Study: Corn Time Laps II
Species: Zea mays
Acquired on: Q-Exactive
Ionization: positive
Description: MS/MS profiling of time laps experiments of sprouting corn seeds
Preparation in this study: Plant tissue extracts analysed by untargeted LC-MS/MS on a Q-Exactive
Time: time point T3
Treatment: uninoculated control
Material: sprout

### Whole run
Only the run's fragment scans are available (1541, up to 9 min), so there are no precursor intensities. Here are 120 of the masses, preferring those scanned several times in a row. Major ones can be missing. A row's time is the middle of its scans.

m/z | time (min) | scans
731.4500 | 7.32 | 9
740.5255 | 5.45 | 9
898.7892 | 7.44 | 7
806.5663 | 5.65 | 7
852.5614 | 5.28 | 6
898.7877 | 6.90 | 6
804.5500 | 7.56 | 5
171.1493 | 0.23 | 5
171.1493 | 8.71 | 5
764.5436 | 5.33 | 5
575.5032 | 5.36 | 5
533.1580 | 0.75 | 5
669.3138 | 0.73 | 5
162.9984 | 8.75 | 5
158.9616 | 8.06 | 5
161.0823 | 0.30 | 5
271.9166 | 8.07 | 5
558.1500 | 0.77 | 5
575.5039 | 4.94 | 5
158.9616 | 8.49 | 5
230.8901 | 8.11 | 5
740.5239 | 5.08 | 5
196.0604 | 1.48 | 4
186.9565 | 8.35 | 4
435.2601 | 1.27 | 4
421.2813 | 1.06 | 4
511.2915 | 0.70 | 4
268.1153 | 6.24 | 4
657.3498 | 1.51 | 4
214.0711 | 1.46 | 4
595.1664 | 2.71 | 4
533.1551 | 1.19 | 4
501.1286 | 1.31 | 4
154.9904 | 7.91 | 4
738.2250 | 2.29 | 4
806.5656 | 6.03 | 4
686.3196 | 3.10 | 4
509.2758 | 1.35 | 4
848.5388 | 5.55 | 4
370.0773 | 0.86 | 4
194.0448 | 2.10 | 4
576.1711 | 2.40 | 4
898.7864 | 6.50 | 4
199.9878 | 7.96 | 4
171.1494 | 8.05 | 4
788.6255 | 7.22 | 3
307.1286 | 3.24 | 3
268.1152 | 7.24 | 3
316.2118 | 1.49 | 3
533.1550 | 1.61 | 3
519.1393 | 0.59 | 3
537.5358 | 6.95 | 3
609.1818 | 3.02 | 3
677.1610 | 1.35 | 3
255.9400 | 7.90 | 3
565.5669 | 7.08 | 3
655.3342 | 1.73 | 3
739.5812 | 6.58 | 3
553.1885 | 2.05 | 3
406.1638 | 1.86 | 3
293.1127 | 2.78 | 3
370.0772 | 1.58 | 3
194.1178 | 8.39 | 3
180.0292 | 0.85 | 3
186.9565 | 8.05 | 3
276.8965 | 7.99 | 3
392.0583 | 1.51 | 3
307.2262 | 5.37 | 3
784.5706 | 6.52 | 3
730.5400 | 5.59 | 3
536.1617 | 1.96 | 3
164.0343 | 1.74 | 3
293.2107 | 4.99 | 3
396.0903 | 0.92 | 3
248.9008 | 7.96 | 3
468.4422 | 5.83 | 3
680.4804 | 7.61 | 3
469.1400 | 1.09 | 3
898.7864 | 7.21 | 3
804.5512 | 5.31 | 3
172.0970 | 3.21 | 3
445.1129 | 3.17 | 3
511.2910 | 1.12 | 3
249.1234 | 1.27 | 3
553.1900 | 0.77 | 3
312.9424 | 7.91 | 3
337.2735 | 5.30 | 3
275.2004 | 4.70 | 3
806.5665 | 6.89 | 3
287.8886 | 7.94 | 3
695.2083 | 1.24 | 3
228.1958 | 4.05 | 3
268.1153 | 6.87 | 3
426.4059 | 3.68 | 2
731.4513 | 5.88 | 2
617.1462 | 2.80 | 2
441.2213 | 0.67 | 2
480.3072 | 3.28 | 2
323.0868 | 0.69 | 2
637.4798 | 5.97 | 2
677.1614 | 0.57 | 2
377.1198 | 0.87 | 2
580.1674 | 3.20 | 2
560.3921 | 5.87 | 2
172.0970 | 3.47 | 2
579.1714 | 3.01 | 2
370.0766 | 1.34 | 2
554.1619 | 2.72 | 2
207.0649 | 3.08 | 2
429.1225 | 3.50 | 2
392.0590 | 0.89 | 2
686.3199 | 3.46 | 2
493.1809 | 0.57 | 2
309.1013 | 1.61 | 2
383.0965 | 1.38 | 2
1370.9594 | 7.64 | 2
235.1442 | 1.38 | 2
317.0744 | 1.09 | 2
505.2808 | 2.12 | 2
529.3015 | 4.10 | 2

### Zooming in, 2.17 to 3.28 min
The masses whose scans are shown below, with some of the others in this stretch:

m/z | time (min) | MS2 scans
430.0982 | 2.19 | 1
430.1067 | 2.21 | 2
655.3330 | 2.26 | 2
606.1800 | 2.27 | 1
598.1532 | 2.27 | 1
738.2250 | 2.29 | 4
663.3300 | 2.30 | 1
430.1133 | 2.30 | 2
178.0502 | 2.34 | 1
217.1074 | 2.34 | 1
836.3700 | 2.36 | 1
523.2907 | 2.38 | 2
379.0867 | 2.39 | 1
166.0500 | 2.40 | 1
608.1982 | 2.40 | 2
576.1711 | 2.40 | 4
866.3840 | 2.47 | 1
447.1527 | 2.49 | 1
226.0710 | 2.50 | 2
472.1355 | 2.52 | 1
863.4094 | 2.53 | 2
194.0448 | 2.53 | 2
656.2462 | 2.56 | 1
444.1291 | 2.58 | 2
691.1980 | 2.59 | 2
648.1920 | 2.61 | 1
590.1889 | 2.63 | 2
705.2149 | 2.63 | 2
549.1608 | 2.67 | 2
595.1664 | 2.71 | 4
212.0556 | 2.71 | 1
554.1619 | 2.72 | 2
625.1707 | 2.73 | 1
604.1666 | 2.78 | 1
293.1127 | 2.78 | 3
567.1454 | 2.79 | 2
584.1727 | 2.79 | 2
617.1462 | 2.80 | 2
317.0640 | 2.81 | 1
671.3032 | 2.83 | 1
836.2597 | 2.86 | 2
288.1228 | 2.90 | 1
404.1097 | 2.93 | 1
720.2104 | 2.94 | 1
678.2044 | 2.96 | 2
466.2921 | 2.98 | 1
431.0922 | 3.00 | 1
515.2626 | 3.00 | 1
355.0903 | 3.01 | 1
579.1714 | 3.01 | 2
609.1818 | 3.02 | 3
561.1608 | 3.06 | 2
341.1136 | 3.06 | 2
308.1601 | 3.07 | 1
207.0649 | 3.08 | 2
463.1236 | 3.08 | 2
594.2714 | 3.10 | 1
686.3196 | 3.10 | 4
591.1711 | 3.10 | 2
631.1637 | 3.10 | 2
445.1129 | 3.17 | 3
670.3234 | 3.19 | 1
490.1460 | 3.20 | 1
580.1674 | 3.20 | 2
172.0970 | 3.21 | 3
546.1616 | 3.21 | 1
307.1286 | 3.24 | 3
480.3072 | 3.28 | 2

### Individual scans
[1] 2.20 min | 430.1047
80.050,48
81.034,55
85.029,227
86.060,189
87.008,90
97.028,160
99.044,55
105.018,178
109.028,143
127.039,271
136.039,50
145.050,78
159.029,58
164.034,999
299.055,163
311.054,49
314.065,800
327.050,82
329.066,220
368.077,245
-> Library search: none. Candidate ion formulas, none certain: C21H21NO7P+ 0.17. Small ions: 109.028 C6H5O2+, 105.018 C3H5O4+, 97.028 C5H5O2+, 87.008 C3H3O3+, 86.060 C4H8NO+, 85.029 C4H5O2+, 81.034 C5H5O+.

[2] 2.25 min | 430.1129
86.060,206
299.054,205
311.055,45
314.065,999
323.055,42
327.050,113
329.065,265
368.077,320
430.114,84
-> Tentative composition C21H20NO9+.
Annotated peaks:
- 430.114 C21H20NO9+ precursor
- 368.077 C19H14NO7+ loss of C2H6O2
- 329.065 C17H13O7+ loss of C4H7NO2
- 327.050 C17H11O7+ loss of C4H9NO2
- 323.055 C18H11O6+ loss of C3H9NO3
- 314.065 C16H12NO6+ loss of C5H8O3
- 311.055 C17H11O6+ loss of C4H9NO3
- 299.054 C16H11O6+ loss of C5H9NO3
- 86.060 C4H8NO+

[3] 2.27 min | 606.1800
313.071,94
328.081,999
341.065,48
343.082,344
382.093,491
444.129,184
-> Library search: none. Candidate ion formulas, none certain: C28H32NO14+ 0.23. Precursor loses C6H10O5 to 444.129.

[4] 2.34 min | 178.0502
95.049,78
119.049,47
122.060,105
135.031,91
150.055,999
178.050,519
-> Composition C9H8NO3+; not identified further.
Annotated peaks:
- 178.050 C9H8NO3+ precursor
- 150.055 C8H8NO2+ loss of CO
- 122.060 C7H8NO+ loss of C2O2
- 119.049 C8H7O+ loss of CHNO2
- 95.049 C6H7O+ loss of C3HNO2

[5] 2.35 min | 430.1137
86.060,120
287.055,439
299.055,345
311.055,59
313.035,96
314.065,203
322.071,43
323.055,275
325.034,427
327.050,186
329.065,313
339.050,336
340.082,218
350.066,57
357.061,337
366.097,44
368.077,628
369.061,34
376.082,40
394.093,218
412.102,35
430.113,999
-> Likely formula C21H19NO9 ([M+H]+, ion C21H20NO9+).
Annotated peaks:
- 430.113 C21H20NO9+ precursor
- 412.102 C21H18NO8+ loss of H2O
- 394.093 C21H16NO7+ loss of 2 H2O
- 376.082 C21H14NO6+ loss of 3 H2O
- 369.061 C19H13O8+ loss of C2H7NO
- 368.077 C19H14NO7+ loss of C2H6O2
- 366.097 C20H16NO6+ loss of CH2O2 + H2O
- 357.061 C18H13O8+ loss of C3H7NO
- 350.066 C19H12NO6+
- 340.082 C18H14NO6+ loss of C3H6O3
- 339.050 C18H11O7+ loss of C3H9NO2
- 329.065 C17H13O7+ loss of C4H7NO2
- 327.050 C17H11O7+ loss of C4H9NO2
- 325.034 C17H9O7+ loss of C4H11NO2
- 323.055 C18H11O6+ loss of C3H9NO3
- 322.071 C18H12NO5+ loss of C3H8O4
- 314.065 C16H12NO6+ loss of C5H8O3
- 313.035 C16H9O7+ loss of C5H11NO2
- 311.055 C17H11O6+ loss of C4H9NO3
- 299.055 C16H11O6+ loss of C5H9NO3
- 287.055 C15H11O6+ loss of C6H9NO3
- 86.060 C4H8NO+

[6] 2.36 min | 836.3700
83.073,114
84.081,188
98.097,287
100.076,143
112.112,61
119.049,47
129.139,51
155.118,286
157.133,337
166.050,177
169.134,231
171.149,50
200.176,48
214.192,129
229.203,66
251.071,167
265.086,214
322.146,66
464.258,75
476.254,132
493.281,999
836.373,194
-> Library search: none. No formula scored well. Small ions: 155.118 C8H15N2O+, 129.139 C7H17N2+, 112.112 C7H14N+, 98.097 C6H12N+, 84.081 C5H10N+.

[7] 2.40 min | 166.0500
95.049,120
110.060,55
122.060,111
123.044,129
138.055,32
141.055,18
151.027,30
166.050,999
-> Formula C8H7NO3, ion [M+H]+. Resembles Coixol ([nH]1c(=O)oc2cc(OC)ccc12) but not peak for peak; possibly an isomer. Compound class: Organoheterocyclic compounds / Benzoxazoles.
Annotated peaks:
- 166.050 C8H8NO3+ precursor
- 151.027 C7H5NO3+•
- 138.055 C7H8NO2+ loss of CO
- 123.044 C7H7O2+ loss of HNCO
- 122.060 C7H8NO+ loss of CO2
- 110.060 C6H8NO+ loss of C2O2
- 95.049 C6H7O+ loss of C2HNO2

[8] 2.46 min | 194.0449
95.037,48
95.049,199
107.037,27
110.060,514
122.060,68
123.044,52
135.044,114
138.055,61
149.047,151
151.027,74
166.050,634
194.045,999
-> Composition C9H8NO4+; not identified further.
Annotated peaks:
- 194.045 C9H8NO4+ precursor
- 166.050 C8H8NO3+ loss of CO
- 151.027 C7H5NO3+•
- 149.047 C8H7NO2+•
- 138.055 C7H8NO2+ loss of C2O2
- 135.044 C8H7O2+ loss of CHNO2
- 123.044 C7H7O2+ loss of C2HNO2
- 122.060 C7H8NO+ loss of C2O3
- 110.060 C6H8NO+ loss of C3O3
- 95.049 C6H7O+ loss of C3HNO3

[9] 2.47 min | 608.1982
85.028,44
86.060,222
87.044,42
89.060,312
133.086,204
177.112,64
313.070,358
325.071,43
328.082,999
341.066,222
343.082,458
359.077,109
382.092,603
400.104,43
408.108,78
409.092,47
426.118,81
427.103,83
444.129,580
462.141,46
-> Tentative composition C28H34NO14+.
Annotated peaks:
- 462.141 C22H24NO10+ loss of C6H10O4
- 444.129 C22H22NO9+ loss of C6H12O5
- 427.103 C22H19O9+ loss of C6H15NO5
- 426.118 C22H20NO8+ loss of C6H14O6
- 400.104 C20H18NO8+
- 382.092 C20H16NO7+
- 359.077 C18H15O8+
- 343.082 C18H15O7+
- 341.066 C18H13O7+
- 328.082 C17H14NO6+
- 325.071 C18H13O6+
- 313.070 C17H13O6+
- 177.112 C8H17O4+
- 133.086 C6H13O3+
- 89.060 C4H9O2+
- 87.044 C4H7O2+
- 86.060 C4H8NO+
- 85.028 C4H5O2+

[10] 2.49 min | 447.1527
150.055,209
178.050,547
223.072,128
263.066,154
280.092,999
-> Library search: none. Candidate ion formulas, none certain: C23H24N2NaO6+ 0.15.

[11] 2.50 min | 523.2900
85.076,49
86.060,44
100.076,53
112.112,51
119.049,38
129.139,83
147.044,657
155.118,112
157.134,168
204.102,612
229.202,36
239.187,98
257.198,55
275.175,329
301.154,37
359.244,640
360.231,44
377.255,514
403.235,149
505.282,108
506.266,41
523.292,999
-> Likely formula C29H38N4O5 ([M+H]+, ion C29H39N4O5+).
Annotated peaks:
- 523.292 C29H39N4O5+ precursor
- 506.266 C29H36N3O5+ loss of NH3
- 505.282 C29H37N4O4+ loss of H2O
- 403.235 C21H31N4O4+ loss of C8H8O
- 377.255 C20H33N4O3+ loss of C9H6O2
- 359.244 C20H31N4O2+ loss of C9H8O3
- 301.154 C17H21N2O3+
- 275.175 C16H23N2O2+
- 257.198 C12H25N4O2+
- 239.187 C12H23N4O+
- 229.202 C11H25N4O+
- 204.102 C12H14NO2+
- 157.134 C8H17N2O+
- 155.118 C8H15N2O+
- 147.044 C9H7O2+
- 129.139 C7H17N2+
- 119.049 C8H7O+
- 112.112 C7H14N+
- 100.076 C5H10NO+
- 86.060 C4H8NO+
- 85.076 C4H9N2+

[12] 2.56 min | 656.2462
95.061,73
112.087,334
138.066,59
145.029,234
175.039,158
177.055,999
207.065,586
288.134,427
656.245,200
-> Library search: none. No formula scored well. Small ions: 138.066 C6H8N3O+, 95.061 C5H7N2+.

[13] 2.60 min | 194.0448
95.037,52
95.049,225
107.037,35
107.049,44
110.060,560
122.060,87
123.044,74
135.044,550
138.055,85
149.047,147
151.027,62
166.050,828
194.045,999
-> Composition C9H8NO4+; not identified further.
Annotated peaks:
- 194.045 C9H8NO4+ precursor
- 166.050 C8H8NO3+ loss of CO
- 149.047 C8H7NO2+•
- 138.055 C7H8NO2+ loss of C2O2
- 135.044 C8H7O2+ loss of CHNO2
- 123.044 C7H7O2+ loss of C2HNO2
- 122.060 C7H8NO+ loss of C2O3
- 110.060 C6H8NO+ loss of C3O3
- 107.049 C7H7O+ loss of C2HNO3
- 95.049 C6H7O+ loss of C3HNO3

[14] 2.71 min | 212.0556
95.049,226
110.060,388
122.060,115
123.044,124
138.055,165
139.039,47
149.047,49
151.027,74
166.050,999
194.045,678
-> [M+H]+ of C9H9NO5, probably DIMBOA, COc1ccc2c(c1)OC(O)C(=O)N2O. Likely class: Benzoxazines.
Possible structures for C9H9NO5 [M+H]+ (probability):
- DIMBOA, COc1ccc2c(c1)OC(O)C(=O)N2O: 80%
- other: 20%
Annotated peaks:
- 194.045 C9H8NO4+ loss of H2O
- 166.050 C8H8NO3+ loss of CH2O2
- 139.039 C7H7O3+ loss of C2H3NO2
- 138.055 C7H8NO2+ loss of C2H2O3
- 123.044 C7H7O2+ loss of C2H3NO3
- 122.060 C7H8NO+ loss of C2H2O4
- 110.060 C6H8NO+ loss of C3H2O4
- 95.049 C6H7O+ loss of C3H3NO4

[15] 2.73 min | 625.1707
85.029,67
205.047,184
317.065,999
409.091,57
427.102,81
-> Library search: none. Candidate ion formulas, none certain: C30H34NaO11S+ 0.15. Small ions: 85.029 C4H5O2+.

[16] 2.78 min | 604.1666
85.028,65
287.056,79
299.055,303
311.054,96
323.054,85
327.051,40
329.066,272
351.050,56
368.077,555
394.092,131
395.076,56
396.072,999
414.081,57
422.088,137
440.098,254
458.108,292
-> Likely formula C28H29NO14 ([M+H]+, ion C28H30NO14+). Likely class: Flavonoids.
Annotated peaks:
- 458.108 C22H20NO10+ loss of C6H10O4
- 440.098 C22H18NO9+ loss of C6H12O5
- 422.088 C22H16NO8+ loss of C6H14O6
- 414.081 C20H16NO9+ loss of C8H14O5
- 396.072 C20H14NO8+
- 395.076 C21H15O8+
- 394.092 C21H16NO7+
- 368.077 C19H14NO7+
- 351.050 C19H11O7+
- 329.066 C17H13O7+
- 327.051 C17H11O7+
- 323.054 C18H11O6+
- 311.054 C17H11O6+
- 299.055 C16H11O6+
- 287.056 C15H11O6+
- 85.028 C4H5O2+

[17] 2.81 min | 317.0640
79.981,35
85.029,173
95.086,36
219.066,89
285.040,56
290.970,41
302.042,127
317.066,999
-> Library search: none. Candidate ion formulas, none certain: C16H13O7+ 0.36. Small ions: 95.086 C7H11+, 85.029 C4H5O2+.

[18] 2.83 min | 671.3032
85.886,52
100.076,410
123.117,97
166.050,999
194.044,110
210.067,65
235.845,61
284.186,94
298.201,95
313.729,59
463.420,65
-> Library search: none. Candidate ion formulas, none certain: C31H47N2O14+ 0.22. Small ions: 123.117 C9H15+.

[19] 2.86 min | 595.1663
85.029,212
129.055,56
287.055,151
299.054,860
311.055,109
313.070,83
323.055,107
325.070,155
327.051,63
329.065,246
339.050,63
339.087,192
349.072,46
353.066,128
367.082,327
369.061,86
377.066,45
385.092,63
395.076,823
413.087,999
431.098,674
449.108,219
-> Composition C27H31O15+; not identified further.
Annotated peaks:
- 449.108 C21H21O11+ loss of C6H10O4
- 431.098 C21H19O10+ loss of C6H12O5
- 413.087 C21H17O9+ loss of C6H14O6
- 385.092 C20H17O8+
- 369.061 C19H13O8+
- 367.082 C20H15O7+
- 353.066 C19H13O7+
- 339.087 C19H15O6+
- 339.050 C18H11O7+
- 329.065 C17H13O7+
- 327.051 C17H11O7+
- 325.070 C18H13O6+
- 323.055 C18H11O6+
- 313.070 C17H13O6+
- 311.055 C17H11O6+
- 299.054 C16H11O6+
- 287.055 C15H11O6+
- 129.055 C6H9O3+
- 85.029 C4H5O2+

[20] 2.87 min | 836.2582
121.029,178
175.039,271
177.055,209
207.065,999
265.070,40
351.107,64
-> Likely formula C38H42O20 ([M+NH4]+, ion C38H46NO20+).
Possible structures for C38H42O20 [M+NH4]+ (probability):
- COc1cc(C=CC(=O)OCC2OC(OCC3OC(OC4=Cc5c(O)cc(O)cc5OC4c4ccc(O)c(O)c4)C(O)C(O)C3O)C(O)C(O)C2O)cc(OC)c1O: 7%
- COc1cc(C=CC(=O)OC2C(COC3OC(CO)C(O)C(O)C3O)OC(OC3=Cc4c(O)cc(O)cc4OC3c3ccc(O)c(O)c3)C(O)C2O)cc(OC)c1O: 5%
- other: 88%
Annotated peaks:
- 351.107 C17H19O8+
- 265.070 C13H13O6+
- 207.065 C11H11O4+
- 177.055 C10H9O3+
- 175.039 C10H7O3+
- 121.029 C7H5O2+

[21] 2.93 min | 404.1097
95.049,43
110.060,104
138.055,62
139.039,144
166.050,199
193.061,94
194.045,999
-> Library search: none. Candidate ion formulas, none certain: C18H18N3O8+ 0.54. If right, neutral C18H17N3O8, [M+H]+. If C18H18N3O8+: assigned product ions: 194.045 C9H8NO4+, 193.061 C9H9N2O3+, 166.050 C8H8NO3+, 139.039 C7H7O3+, 138.055 C7H8NO2+, 110.060 C6H8NO+, 95.049 C6H7O+.

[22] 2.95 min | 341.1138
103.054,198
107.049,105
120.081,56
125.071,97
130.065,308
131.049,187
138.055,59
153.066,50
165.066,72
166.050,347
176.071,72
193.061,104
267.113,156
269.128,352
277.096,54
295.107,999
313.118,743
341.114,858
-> Tentative composition C18H17N2O5+.
Annotated peaks:
- 341.114 C18H17N2O5+ precursor
- 313.118 C17H17N2O4+ loss of CO
- 295.107 C17H15N2O3+ loss of CH2O2
- 277.096 C17H13N2O2+ loss of CH2O2 + H2O
- 269.128 C16H17N2O2+ loss of C2O3
- 267.113 C16H15N2O2+ loss of C2H2O3
- 193.061 C9H9N2O3+ loss of C9H8O2
- 176.071 C10H10NO2+ loss of C8H7NO3
- 166.050 C8H8NO3+ loss of C10H9NO2
- 165.066 C8H9N2O2+ loss of C10H8O3
- 153.066 C7H9N2O2+ loss of C11H8O3
- 138.055 C7H8NO2+
- 131.049 C9H7O+
- 130.065 C9H8N+
- 125.071 C6H9N2O+
- 120.081 C8H10N+
- 107.049 C7H7O+
- 103.054 C8H7+

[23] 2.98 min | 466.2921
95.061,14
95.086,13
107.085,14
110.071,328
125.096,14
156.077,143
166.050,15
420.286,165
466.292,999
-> Tentative composition C24H40N3O6+.
Annotated peaks:
- 466.292 C24H40N3O6+ precursor
- 420.286 C23H38N3O4+ loss of CH2O2
- 166.050 C8H8NO3+
- 156.077 C6H10N3O2+
- 125.096 C8H13O+
- 110.071 C5H8N3+
- 107.085 C8H11+
- 95.086 C7H11+
- 95.061 C5H7N2+

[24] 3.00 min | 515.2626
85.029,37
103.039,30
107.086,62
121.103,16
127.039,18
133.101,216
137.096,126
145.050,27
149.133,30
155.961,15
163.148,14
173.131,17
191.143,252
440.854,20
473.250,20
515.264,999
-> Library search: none. Candidate ion formulas, none certain: C22H44O11P+ 0.78; C27H40NaO8+ 0.09. If right, neutral C22H43O11P, [M+H]+. If C22H44O11P+: fragments: 473.250 C20H42O10P+, 191.143 C13H19O+, 163.148 C12H19+, 149.133 C11H17+, 145.050 C6H9O4+, 137.096 C9H13O+, 133.101 C10H13+, 127.039 C6H7O3+, 107.086 C8H11+, 103.039 C4H7O3+, 85.029 C4H5O2+.

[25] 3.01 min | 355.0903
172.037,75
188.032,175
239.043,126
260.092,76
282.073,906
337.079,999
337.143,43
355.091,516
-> Tentative composition C16H16N2NaO6+.
Annotated peaks:
- 355.091 C16H16N2NaO6+ precursor
- 337.079 C16H14N2NaO5+ loss of H2O
- 282.073 C14H13NNaO4+ loss of C2H3NO2
- 260.092 C14H14NO4+ loss of C2H2NNaO2
- 239.043 C11H8N2NaO3+ loss of C5H8O3
- 188.032 C8H7NNaO3+ loss of C8H9NO3
- 172.037 C8H7NNaO2+ loss of C8H9NO4

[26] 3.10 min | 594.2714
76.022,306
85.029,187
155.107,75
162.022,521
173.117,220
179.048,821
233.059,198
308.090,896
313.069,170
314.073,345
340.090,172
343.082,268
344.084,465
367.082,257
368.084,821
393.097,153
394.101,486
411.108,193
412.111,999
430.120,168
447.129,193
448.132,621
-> Likely formula C25H43N3O11S ([M+H]+, ion C25H44N3O11S+). Likely class: Carboxylic acids and derivatives.
Annotated peaks:
- 447.129 C17H25N3O9S+•
- 411.108 C14H23N2O10S+ loss of C11H21NO
- 393.097 C14H21N2O9S+
- 367.082 C12H19N2O9S+
- 344.084 C13H16N2O9+•
- 343.082 C10H19N2O9S+
- 308.090 C10H18N3O6S+
- 173.117 C9H17O3+
- 162.022 C5H8NO3S+
- 155.107 C9H15O2+
- 85.029 C4H5O2+
- 76.022 C2H6NS+

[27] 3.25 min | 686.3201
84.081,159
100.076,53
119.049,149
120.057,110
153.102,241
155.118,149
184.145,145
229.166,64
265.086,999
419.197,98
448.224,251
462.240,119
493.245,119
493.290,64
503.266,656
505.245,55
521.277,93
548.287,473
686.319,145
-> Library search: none. No formula scored well. Small ions: 155.118 C8H15N2O+, 153.102 C8H13N2O+, 100.076 C5H10NO+, 84.081 C5H10N+.

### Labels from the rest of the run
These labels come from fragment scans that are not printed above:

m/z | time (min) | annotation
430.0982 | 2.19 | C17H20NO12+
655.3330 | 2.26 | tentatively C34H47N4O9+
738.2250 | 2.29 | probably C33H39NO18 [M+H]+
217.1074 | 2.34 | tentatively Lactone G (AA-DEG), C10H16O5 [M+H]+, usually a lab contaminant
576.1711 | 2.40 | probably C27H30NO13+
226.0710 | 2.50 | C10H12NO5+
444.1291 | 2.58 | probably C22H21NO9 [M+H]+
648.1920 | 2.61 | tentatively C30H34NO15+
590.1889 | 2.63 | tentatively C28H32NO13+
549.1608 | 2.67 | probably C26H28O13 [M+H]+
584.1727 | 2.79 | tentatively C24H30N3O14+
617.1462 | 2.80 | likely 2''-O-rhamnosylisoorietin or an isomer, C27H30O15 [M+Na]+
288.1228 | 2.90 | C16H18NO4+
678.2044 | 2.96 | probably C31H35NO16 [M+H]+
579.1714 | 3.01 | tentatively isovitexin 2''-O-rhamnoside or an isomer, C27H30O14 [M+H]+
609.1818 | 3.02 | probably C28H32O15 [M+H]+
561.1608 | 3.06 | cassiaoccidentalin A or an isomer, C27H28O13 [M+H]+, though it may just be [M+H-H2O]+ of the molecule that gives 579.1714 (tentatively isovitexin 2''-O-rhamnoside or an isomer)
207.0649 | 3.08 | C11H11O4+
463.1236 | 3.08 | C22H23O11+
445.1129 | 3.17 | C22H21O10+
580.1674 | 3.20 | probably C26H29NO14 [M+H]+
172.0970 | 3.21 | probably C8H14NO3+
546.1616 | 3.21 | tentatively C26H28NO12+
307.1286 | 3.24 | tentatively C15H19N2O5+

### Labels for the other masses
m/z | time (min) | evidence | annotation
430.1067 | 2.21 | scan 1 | unlabelled
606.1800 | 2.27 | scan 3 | unlabelled
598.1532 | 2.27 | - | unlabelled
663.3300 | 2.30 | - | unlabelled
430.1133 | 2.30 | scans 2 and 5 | probably C21H19NO9 [M+H]+
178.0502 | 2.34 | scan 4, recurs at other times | C9H8NO3+ (perhaps background, or a peak's tail)
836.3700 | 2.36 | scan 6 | unlabelled
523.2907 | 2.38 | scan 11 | probably C29H38N4O5 [M+H]+
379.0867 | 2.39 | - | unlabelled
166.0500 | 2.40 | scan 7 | tentatively Coixol or an isomer, C8H7NO3 [M+H]+
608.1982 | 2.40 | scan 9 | tentatively C28H34NO14+
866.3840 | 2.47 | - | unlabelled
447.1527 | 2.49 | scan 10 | unlabelled
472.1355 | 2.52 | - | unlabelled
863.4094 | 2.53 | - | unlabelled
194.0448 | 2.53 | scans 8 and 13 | C9H8NO4+
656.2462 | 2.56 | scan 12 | unlabelled
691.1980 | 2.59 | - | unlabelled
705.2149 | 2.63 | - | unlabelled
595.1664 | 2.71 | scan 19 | C27H31O15+
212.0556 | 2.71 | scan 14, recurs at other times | likely DIMBOA, C9H9NO5 [M+H]+ (perhaps background, or a peak's tail)
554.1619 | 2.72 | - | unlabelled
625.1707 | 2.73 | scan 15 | unlabelled
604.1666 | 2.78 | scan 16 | probably C28H29NO14 [M+H]+
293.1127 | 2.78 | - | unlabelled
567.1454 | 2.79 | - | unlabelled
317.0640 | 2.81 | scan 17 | unlabelled
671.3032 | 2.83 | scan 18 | unlabelled
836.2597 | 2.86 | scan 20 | probably C38H42O20 [M+NH4]+
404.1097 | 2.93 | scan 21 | unlabelled
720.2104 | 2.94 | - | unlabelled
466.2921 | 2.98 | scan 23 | tentatively C24H40N3O6+
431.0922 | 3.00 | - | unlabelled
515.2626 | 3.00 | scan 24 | unlabelled
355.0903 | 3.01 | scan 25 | tentatively C16H16N2NaO6+
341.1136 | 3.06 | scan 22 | tentatively C18H17N2O5+
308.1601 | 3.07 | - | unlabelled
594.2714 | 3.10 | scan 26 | probably C25H43N3O11S [M+H]+
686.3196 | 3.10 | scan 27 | unlabelled
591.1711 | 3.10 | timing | probably [M+H-H2O]+ of the molecule that gives 609.1818 (C28H32O15)
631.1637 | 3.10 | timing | probably [M+Na]+ of the molecule that gives 609.1818 (C28H32O15)
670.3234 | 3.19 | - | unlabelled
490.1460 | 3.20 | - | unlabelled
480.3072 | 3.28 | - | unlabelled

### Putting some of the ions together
- At 3.02 min, 3 masses probably come from one molecule, C28H32O15: 609.1818 [M+H]+, 631.1637 [M+Na]+ and 591.1711 [M+H-H2O]+.